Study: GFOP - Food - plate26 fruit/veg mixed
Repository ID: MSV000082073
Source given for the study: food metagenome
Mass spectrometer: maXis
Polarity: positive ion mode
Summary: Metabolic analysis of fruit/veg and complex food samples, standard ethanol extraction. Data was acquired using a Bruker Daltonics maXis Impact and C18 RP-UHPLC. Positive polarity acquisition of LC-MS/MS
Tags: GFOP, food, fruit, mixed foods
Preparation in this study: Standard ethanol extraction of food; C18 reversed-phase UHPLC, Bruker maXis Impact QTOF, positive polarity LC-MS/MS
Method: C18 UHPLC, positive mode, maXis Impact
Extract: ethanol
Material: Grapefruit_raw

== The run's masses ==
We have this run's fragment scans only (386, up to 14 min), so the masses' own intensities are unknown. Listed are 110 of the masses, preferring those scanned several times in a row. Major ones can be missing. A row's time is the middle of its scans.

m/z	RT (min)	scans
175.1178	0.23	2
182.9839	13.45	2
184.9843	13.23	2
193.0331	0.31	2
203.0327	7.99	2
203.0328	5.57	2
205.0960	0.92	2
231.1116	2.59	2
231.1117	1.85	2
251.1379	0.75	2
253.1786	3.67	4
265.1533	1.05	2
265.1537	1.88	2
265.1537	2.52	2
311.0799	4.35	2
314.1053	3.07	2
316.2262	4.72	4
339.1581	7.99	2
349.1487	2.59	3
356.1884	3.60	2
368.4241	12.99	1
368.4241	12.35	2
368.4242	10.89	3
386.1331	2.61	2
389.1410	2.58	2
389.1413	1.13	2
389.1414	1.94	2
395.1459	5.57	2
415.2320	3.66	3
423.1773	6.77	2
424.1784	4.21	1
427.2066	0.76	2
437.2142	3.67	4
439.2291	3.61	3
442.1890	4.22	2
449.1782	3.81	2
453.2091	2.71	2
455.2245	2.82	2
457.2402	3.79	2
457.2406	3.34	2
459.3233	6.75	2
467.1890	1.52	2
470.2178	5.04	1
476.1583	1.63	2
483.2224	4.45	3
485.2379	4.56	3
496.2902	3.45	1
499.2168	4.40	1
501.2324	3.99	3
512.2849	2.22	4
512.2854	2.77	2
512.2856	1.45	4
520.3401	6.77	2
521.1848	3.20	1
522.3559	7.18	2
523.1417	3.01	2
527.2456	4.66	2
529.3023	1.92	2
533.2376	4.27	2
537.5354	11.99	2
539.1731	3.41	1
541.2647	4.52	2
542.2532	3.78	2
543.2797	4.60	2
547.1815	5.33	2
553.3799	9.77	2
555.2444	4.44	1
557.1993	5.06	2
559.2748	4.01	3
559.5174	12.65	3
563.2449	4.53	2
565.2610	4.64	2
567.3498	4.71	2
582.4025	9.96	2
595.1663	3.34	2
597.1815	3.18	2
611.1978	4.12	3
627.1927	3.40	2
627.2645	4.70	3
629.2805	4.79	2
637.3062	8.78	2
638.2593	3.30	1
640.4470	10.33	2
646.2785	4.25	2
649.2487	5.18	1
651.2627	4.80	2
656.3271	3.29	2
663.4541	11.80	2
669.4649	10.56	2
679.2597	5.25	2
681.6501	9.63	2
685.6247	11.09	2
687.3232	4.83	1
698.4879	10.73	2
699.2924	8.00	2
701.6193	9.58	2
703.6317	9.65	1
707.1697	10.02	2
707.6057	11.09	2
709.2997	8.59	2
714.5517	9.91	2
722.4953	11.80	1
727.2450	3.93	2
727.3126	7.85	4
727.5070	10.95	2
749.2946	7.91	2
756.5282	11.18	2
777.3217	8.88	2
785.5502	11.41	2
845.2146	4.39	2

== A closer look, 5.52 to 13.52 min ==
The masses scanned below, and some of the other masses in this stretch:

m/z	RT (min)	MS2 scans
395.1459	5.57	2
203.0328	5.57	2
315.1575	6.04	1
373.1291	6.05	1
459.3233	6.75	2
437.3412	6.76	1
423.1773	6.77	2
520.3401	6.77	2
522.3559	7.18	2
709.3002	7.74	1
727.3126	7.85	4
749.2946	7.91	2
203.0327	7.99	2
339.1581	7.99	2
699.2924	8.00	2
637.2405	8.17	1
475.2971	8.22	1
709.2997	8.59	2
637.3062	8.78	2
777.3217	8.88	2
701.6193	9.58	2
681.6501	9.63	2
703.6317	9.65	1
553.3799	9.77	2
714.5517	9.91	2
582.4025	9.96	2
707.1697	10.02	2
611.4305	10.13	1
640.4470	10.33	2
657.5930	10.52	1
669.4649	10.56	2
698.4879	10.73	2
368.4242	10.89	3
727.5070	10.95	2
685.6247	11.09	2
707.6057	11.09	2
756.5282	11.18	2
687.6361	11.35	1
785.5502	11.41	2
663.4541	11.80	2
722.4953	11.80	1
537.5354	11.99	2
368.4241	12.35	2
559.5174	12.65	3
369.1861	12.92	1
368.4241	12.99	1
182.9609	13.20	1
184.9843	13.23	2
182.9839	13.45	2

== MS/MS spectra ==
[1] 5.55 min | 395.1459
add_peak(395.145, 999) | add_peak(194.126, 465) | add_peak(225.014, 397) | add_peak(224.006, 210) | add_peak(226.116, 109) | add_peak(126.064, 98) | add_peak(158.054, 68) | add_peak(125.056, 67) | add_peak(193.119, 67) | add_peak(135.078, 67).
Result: The ion is C21H24NaO6+. Confidence 1.00. Likely class: Coumarins and derivatives.
Fragment ions:
- 125.056 C5H10NaO2+
- 193.119 C10H18NaO2+
- 395.145 C21H24NaO6+ (precursor)

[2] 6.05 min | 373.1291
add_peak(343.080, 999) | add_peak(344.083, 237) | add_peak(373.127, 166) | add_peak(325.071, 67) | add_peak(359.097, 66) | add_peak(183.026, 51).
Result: Likely formula C20H20O7 ([M+H]+, ion C20H21O7+). Confidence 0.77.
Fragment ions:
- 183.026 C8H7O5+
- 325.071 C18H13O6+
- 343.080 C18H15O7+ loss of C2H6
- 373.127 C20H21O7+ (precursor)

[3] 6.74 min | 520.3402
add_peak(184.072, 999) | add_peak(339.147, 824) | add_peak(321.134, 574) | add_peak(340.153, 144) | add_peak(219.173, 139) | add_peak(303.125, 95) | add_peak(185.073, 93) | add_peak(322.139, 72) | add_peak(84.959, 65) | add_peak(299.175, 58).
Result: Likely formula C26H50NO7P ([M+H]+, ion C26H51NO7P+). This scan alone may not settle the call. Confidence 0.90.
Fragment ions:
- 184.072 C5H15NO4P+
- 219.173 C15H23O+
- 299.175 C16H28O3P+

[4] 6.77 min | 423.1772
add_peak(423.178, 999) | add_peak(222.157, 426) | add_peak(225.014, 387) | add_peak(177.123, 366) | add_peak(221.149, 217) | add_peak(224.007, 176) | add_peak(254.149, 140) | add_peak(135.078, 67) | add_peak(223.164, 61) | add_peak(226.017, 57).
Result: Likely formula C23H28O6 ([M+Na]+, ion C23H28NaO6+). Confidence 1.00. Likely class: Coumarins and derivatives.
Fragment ions:
- 177.123 C10H18NaO+
- 221.149 C12H22NaO2+
- 225.014 C11H6NaO4+
- 423.178 C23H28NaO6+ (precursor)

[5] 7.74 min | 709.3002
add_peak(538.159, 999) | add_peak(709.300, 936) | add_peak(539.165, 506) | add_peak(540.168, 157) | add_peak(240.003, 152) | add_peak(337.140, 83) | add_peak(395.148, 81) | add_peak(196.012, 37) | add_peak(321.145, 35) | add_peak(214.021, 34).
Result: Likely formula C40H46O10 ([M+Na]+, ion C40H46NaO10+). Confidence 0.76.
Structure candidates for C40H46O10 [M+Na]+, most likely first:
- 11% CC(=CCOc1c2c(cc3occc13)OC1(C=C2)OC(CCC(C)=CCOc2ccc3ccc(=O)oc3c2)C(C)(C)O1)CCC(O)C(C)(C)O (in silico)
- 89% not listed

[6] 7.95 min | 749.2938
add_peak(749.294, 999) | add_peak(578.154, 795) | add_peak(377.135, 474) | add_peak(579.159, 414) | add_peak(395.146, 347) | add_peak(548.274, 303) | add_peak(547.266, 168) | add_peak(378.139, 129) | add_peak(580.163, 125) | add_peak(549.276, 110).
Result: Tentatively CC(=CCOc1c2c(cc3occc13)OC1(C=C2)OC(CCC(C)=CCOc2c3ccoc3cc3oc(=O)ccc23)C(C)(C)O1)CCC(O)C(C)(C)O or a related isomer (C42H46O11, [M+Na]+). Confidence 0.51. Likely class: Coumarins and derivatives.
Structure candidates for C42H46O11 [M+Na]+, most likely first:
- 37% CC(=CCOc1c2c(cc3occc13)OC1(C=C2)OC(CCC(C)=CCOc2c3ccoc3cc3oc(=O)ccc23)C(C)(C)O1)CCC(O)C(C)(C)O
- 19% Paradisin A, CC(=CCOc1c2ccoc2cc2oc(=O)ccc12)CCC(OC(C)(C)C(O)CCC(C)=CCOc1c2ccoc2cc2oc(=O)ccc12)C(C)(C)O
- 4% CC(=CCOc1c2c(cc3ccoc13)OC1(C=C2)OC(CCC(C)=CCOc2c3ccoc3cc3oc(=O)ccc23)C(C)(C)O1)CCC(O)C(C)(C)O
- 40% not listed

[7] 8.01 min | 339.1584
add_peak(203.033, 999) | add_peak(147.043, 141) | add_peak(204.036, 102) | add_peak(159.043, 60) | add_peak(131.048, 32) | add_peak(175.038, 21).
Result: Likely Bergamottin, CC(C)=CCCC(C)=CCOc1c2ccoc2cc2oc(=O)ccc12 (C21H22O4, [M+H]+). Confidence 0.72.
Fragment ions:
- 147.043 C9H7O2+
- 159.043 C10H7O2+
- 203.033 C11H7O4+
Structure candidates for C21H22O4 [M+H]+, most likely first:
- 72% Bergamottin, CC(C)=CCCC(C)=CCOc1c2ccoc2cc2oc(=O)ccc12
- 28% not listed

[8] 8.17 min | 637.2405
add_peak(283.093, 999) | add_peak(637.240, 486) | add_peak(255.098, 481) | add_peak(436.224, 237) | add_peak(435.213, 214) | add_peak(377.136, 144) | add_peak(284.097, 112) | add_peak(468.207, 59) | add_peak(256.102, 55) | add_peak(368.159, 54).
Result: Ion formula probably C36H38NaO9+. Confidence 0.70.

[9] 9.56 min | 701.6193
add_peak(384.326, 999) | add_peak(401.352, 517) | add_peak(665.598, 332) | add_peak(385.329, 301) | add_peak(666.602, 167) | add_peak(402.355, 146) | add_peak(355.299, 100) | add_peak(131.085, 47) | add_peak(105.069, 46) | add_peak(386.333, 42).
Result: Ion formula probably C44H81N2O4+. Confidence 0.67. Likely class: Fatty Acyls.
Fragment ions:
- 105.069 C8H9+
- 131.085 C10H11+
- 355.299 C25H39O+
- 384.326 C26H42NO+
- 401.352 C26H45N2O+
- 665.598 C44H77N2O2+ loss of 2 H2O
Structure candidates for C44H80N2O4 [M+H]+, most likely first:
- 28% CCCCCCC(O)CCCCCCCCCCC(=O)NCc1cccc(CNC(=O)CCCCCCCCCCC(O)CCCCCC)c1
- 17% CCCCCCC(O)CCCCCCCCCCC(=O)NCc1ccc(CNC(=O)CCCCCCCCCCC(O)CCCCCC)cc1
- 3% CCCCCCCC(O)CCCCCCCCCC(=O)NCc1cccc(CNC(=O)CCCCCCCCCC(O)CCCCCCC)c1
- 52% not listed

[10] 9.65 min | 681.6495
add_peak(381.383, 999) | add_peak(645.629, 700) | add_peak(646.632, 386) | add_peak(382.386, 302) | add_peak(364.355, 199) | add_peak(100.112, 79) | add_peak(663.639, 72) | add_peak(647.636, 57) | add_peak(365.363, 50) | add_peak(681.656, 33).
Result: Tentatively CCCCCCC(O)CCCCCCCCCCC(=O)NCCCCCCNC(=O)CCCCCCCCCCC(O)CCCCCC or a related isomer (C42H84N2O4, [M+H]+). Confidence 0.51. Likely class: Fatty Acyls.
Fragment ions:
- 100.112 C6H14N+
- 364.355 C24H46NO+
- 381.383 C24H49N2O+
- 645.629 C42H81N2O2+ loss of 2 H2O
- 663.639 C42H83N2O3+ loss of H2O

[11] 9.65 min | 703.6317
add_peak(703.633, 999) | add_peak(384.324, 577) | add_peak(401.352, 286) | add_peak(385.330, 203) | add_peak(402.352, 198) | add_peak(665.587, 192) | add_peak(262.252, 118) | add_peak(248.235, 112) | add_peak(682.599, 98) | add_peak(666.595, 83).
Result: Comes out with scan 10, and the two masses fit one molecule, C42H84N2O4, as [M+H]+ there and [M+Na]+ here. Going by this scan only: Tentatively CCCCCCCCC=CCCCCCCCC(=O)OCC(CN1CCN(C)CC1)OC(=O)CCCCCCCC=CCCCCCCCC or a related isomer (C44H82N2O4, [M+H]+). This scan alone may not settle the call. Confidence 0.65.
Fragment ions:
- 248.235 C17H30N+
- 262.252 C18H32N+
- 384.324 C26H42NO+
- 401.352 C26H45N2O+
- 402.352 C23H48NO4+
- 703.633 C44H83N2O4+ (precursor)

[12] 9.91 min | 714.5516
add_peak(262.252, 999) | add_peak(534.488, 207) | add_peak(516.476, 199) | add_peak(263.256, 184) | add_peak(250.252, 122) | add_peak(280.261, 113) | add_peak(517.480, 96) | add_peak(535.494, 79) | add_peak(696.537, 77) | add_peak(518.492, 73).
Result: Tentatively the lipid HexCer 34:2;O3 (C40H75NO9, [M+H]+). Confidence 0.53.
Fragment ions:
- 250.252 C17H32N+
- 262.252 C18H32N+
- 280.261 C18H34NO+
- 516.476 C34H62NO2+
- 518.492 C34H64NO2+
- 534.488 C34H64NO3+
- 696.537 C40H74NO8+ loss of H2O

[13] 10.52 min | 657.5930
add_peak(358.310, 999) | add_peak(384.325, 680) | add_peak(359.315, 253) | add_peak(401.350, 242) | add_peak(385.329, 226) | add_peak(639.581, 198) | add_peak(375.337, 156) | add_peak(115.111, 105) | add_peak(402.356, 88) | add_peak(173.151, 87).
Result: Ion formula probably C42H77N2O3+. Confidence 0.61.
Fragment ions:
- 115.111 C7H15O+
- 173.151 C10H21O2+
- 358.310 C24H40NO+
- 375.337 C24H43N2O+
- 384.325 C26H42NO+
- 401.350 C26H45N2O+
- 639.581 C42H75N2O2+ loss of H2O

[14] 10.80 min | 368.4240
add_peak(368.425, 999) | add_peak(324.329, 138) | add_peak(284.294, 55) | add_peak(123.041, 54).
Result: Ion formula probably C25H54N+.

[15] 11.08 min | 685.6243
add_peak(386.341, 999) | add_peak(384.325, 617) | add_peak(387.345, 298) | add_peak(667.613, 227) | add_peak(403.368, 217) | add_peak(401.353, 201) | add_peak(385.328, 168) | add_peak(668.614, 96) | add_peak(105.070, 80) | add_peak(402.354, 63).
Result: Ion formula probably C44H81N2O3+. Confidence 0.59.
Fragment ions:
- 105.070 C8H9+
- 384.325 C26H42NO+
- 386.341 C26H44NO+
- 401.353 C26H45N2O+
- 403.368 C26H47N2O+
- 667.613 C44H79N2O2+ loss of H2O
Structure candidates for C44H80N2O3 [M+H]+, most likely first:
- 26% CCCCCCCCCCCCCCCCCC(=O)NCc1cccc(CNC(=O)CCCCCCCCCCC(O)CCCCCC)c1
- 74% not listed

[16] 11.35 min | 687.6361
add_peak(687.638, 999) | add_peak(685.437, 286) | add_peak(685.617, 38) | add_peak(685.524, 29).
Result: The ion is C42H84N2NaO3+. Another ion of the same compound would help confirm this.

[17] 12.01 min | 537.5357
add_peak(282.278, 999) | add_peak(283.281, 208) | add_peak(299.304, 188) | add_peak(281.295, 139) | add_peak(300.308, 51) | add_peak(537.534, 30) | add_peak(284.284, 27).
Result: Tentatively N-[2-(hexadecanoylamino)ethyl]hexadecanamide, CCCCCCCCCCCCCCCC(=O)NCCNC(=O)CCCCCCCCCCCCCCC or a related isomer (C34H68N2O2, [M+H]+). Confidence 0.68.
Fragment ions:
- 281.295 C18H37N2+
- 282.278 C18H36NO+
- 299.304 C18H39N2O+
- 537.534 C34H69N2O2+ (precursor)

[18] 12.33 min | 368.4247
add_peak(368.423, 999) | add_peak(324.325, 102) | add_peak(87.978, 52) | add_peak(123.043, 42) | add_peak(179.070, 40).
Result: Ion formula probably C25H54N+.

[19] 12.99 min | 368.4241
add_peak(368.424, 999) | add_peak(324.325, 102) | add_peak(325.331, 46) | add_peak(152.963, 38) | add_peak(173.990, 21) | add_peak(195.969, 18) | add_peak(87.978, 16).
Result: Ion formula probably C25H54N+. This scan alone may not settle the call.

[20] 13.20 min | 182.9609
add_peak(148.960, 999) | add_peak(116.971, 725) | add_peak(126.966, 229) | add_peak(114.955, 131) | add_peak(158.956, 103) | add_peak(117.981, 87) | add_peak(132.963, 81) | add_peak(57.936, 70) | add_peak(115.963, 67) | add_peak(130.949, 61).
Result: Reads as inorganic or metal-containing ion. Confidence 0.80.

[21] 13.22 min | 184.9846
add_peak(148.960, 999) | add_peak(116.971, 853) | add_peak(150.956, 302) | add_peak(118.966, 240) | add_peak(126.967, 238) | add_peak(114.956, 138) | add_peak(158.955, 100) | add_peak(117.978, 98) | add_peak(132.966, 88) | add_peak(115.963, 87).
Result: Reads as inorganic or metal-containing ion. Confidence 0.80.

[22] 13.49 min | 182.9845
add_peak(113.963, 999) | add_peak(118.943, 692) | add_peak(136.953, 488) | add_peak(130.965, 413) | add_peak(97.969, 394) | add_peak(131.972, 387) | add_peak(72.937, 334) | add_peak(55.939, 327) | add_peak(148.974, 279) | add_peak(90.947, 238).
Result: Reads as inorganic or metal-containing ion. Confidence 0.80.

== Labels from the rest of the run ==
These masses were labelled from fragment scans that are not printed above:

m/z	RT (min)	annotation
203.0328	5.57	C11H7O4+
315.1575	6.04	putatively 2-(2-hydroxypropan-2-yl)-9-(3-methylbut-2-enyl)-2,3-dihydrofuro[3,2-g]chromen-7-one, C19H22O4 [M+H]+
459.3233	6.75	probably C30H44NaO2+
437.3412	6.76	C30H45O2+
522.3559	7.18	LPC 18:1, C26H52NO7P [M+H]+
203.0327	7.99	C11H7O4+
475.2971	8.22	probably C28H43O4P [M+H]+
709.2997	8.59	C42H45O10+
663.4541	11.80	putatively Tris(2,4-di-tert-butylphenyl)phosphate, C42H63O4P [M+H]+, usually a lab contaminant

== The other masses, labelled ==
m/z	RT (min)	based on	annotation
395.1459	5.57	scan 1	C21H24NaO6+
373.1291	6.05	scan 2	probably C20H20O7 [M+H]+
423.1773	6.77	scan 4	probably C23H28O6 [M+Na]+
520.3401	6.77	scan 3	probably C26H50NO7P [M+H]+
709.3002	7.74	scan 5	probably C40H46O10 [M+Na]+
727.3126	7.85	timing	probably [M+H]+ of the molecule that gives 749.2946 (C42H46O11)
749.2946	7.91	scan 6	tentatively CC(=CCOc1c2c(cc3occc13)OC1(C=C2)OC(CCC(C)=CCOc2c3ccoc3cc3oc(=O)ccc23)C(C)(C)O1)CCC(O)C(C)(C)O or an isomer, C42H46O11 [M+Na]+
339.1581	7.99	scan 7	likely Bergamottin, C21H22O4 [M+H]+
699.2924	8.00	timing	probably [2M+Na]+ of the molecule that gives 339.1581 (likely Bergamottin)
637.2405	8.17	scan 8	tentatively C36H38NaO9+
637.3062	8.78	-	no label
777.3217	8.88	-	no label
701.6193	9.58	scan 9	tentatively C44H81N2O4+
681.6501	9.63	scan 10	tentatively CCCCCCC(O)CCCCCCCCCCC(=O)NCCCCCCNC(=O)CCCCCCCCCCC(O)CCCCCC or an isomer, C42H84N2O4 [M+H]+, usually a lab contaminant
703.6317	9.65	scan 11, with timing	tentatively CCCCCCCCC=CCCCCCCCC(=O)OCC(CN1CCN(C)CC1)OC(=O)CCCCCCCC=CCCCCCCCC or an isomer, C44H82N2O4 [M+H]+, though it may just be [M+Na]+ of the molecule that gives 681.6501 (C42H84N2O4), usually a lab contaminant
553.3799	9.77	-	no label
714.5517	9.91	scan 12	tentatively HexCer 34:2;O3, C40H75NO9 [M+H]+
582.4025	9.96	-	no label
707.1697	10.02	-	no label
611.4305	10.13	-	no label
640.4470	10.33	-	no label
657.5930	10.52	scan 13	tentatively C42H77N2O3+
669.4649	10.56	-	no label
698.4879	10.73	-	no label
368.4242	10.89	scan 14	tentatively C25H54N+
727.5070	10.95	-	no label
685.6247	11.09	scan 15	tentatively C44H81N2O3+
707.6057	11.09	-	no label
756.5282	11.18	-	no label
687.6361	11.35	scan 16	probably C42H84N2NaO3+
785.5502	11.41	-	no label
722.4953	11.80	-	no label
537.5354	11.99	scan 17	tentatively N-[2-(hexadecanoylamino)ethyl]hexadecanamide or an isomer, C34H68N2O2 [M+H]+, usually a lab contaminant
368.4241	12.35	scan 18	tentatively C25H54N+
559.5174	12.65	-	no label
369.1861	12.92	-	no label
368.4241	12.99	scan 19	tentatively C25H54N+
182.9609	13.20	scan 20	probably an inorganic or metal-containing ion
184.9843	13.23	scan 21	probably an inorganic or metal-containing ion
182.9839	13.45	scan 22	probably an inorganic or metal-containing ion

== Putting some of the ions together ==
- At 7.91 min, 2 masses probably come from one molecule, tentatively CC(=CCOc1c2c(cc3occc13)OC1(C=C2)OC(CCC(C)=CCOc2c3ccoc3cc3oc(=O)ccc23)C(C)(C)O1)CCC(O)C(C)(C)O or an isomer (C42H46O11): 749.2946 [M+Na]+ and 727.3126 [M+H]+.
- At 7.99 min, 2 masses probably come from one molecule, likely Bergamottin (C21H22O4): 339.1581 [M+H]+ and 699.2924 [2M+Na]+.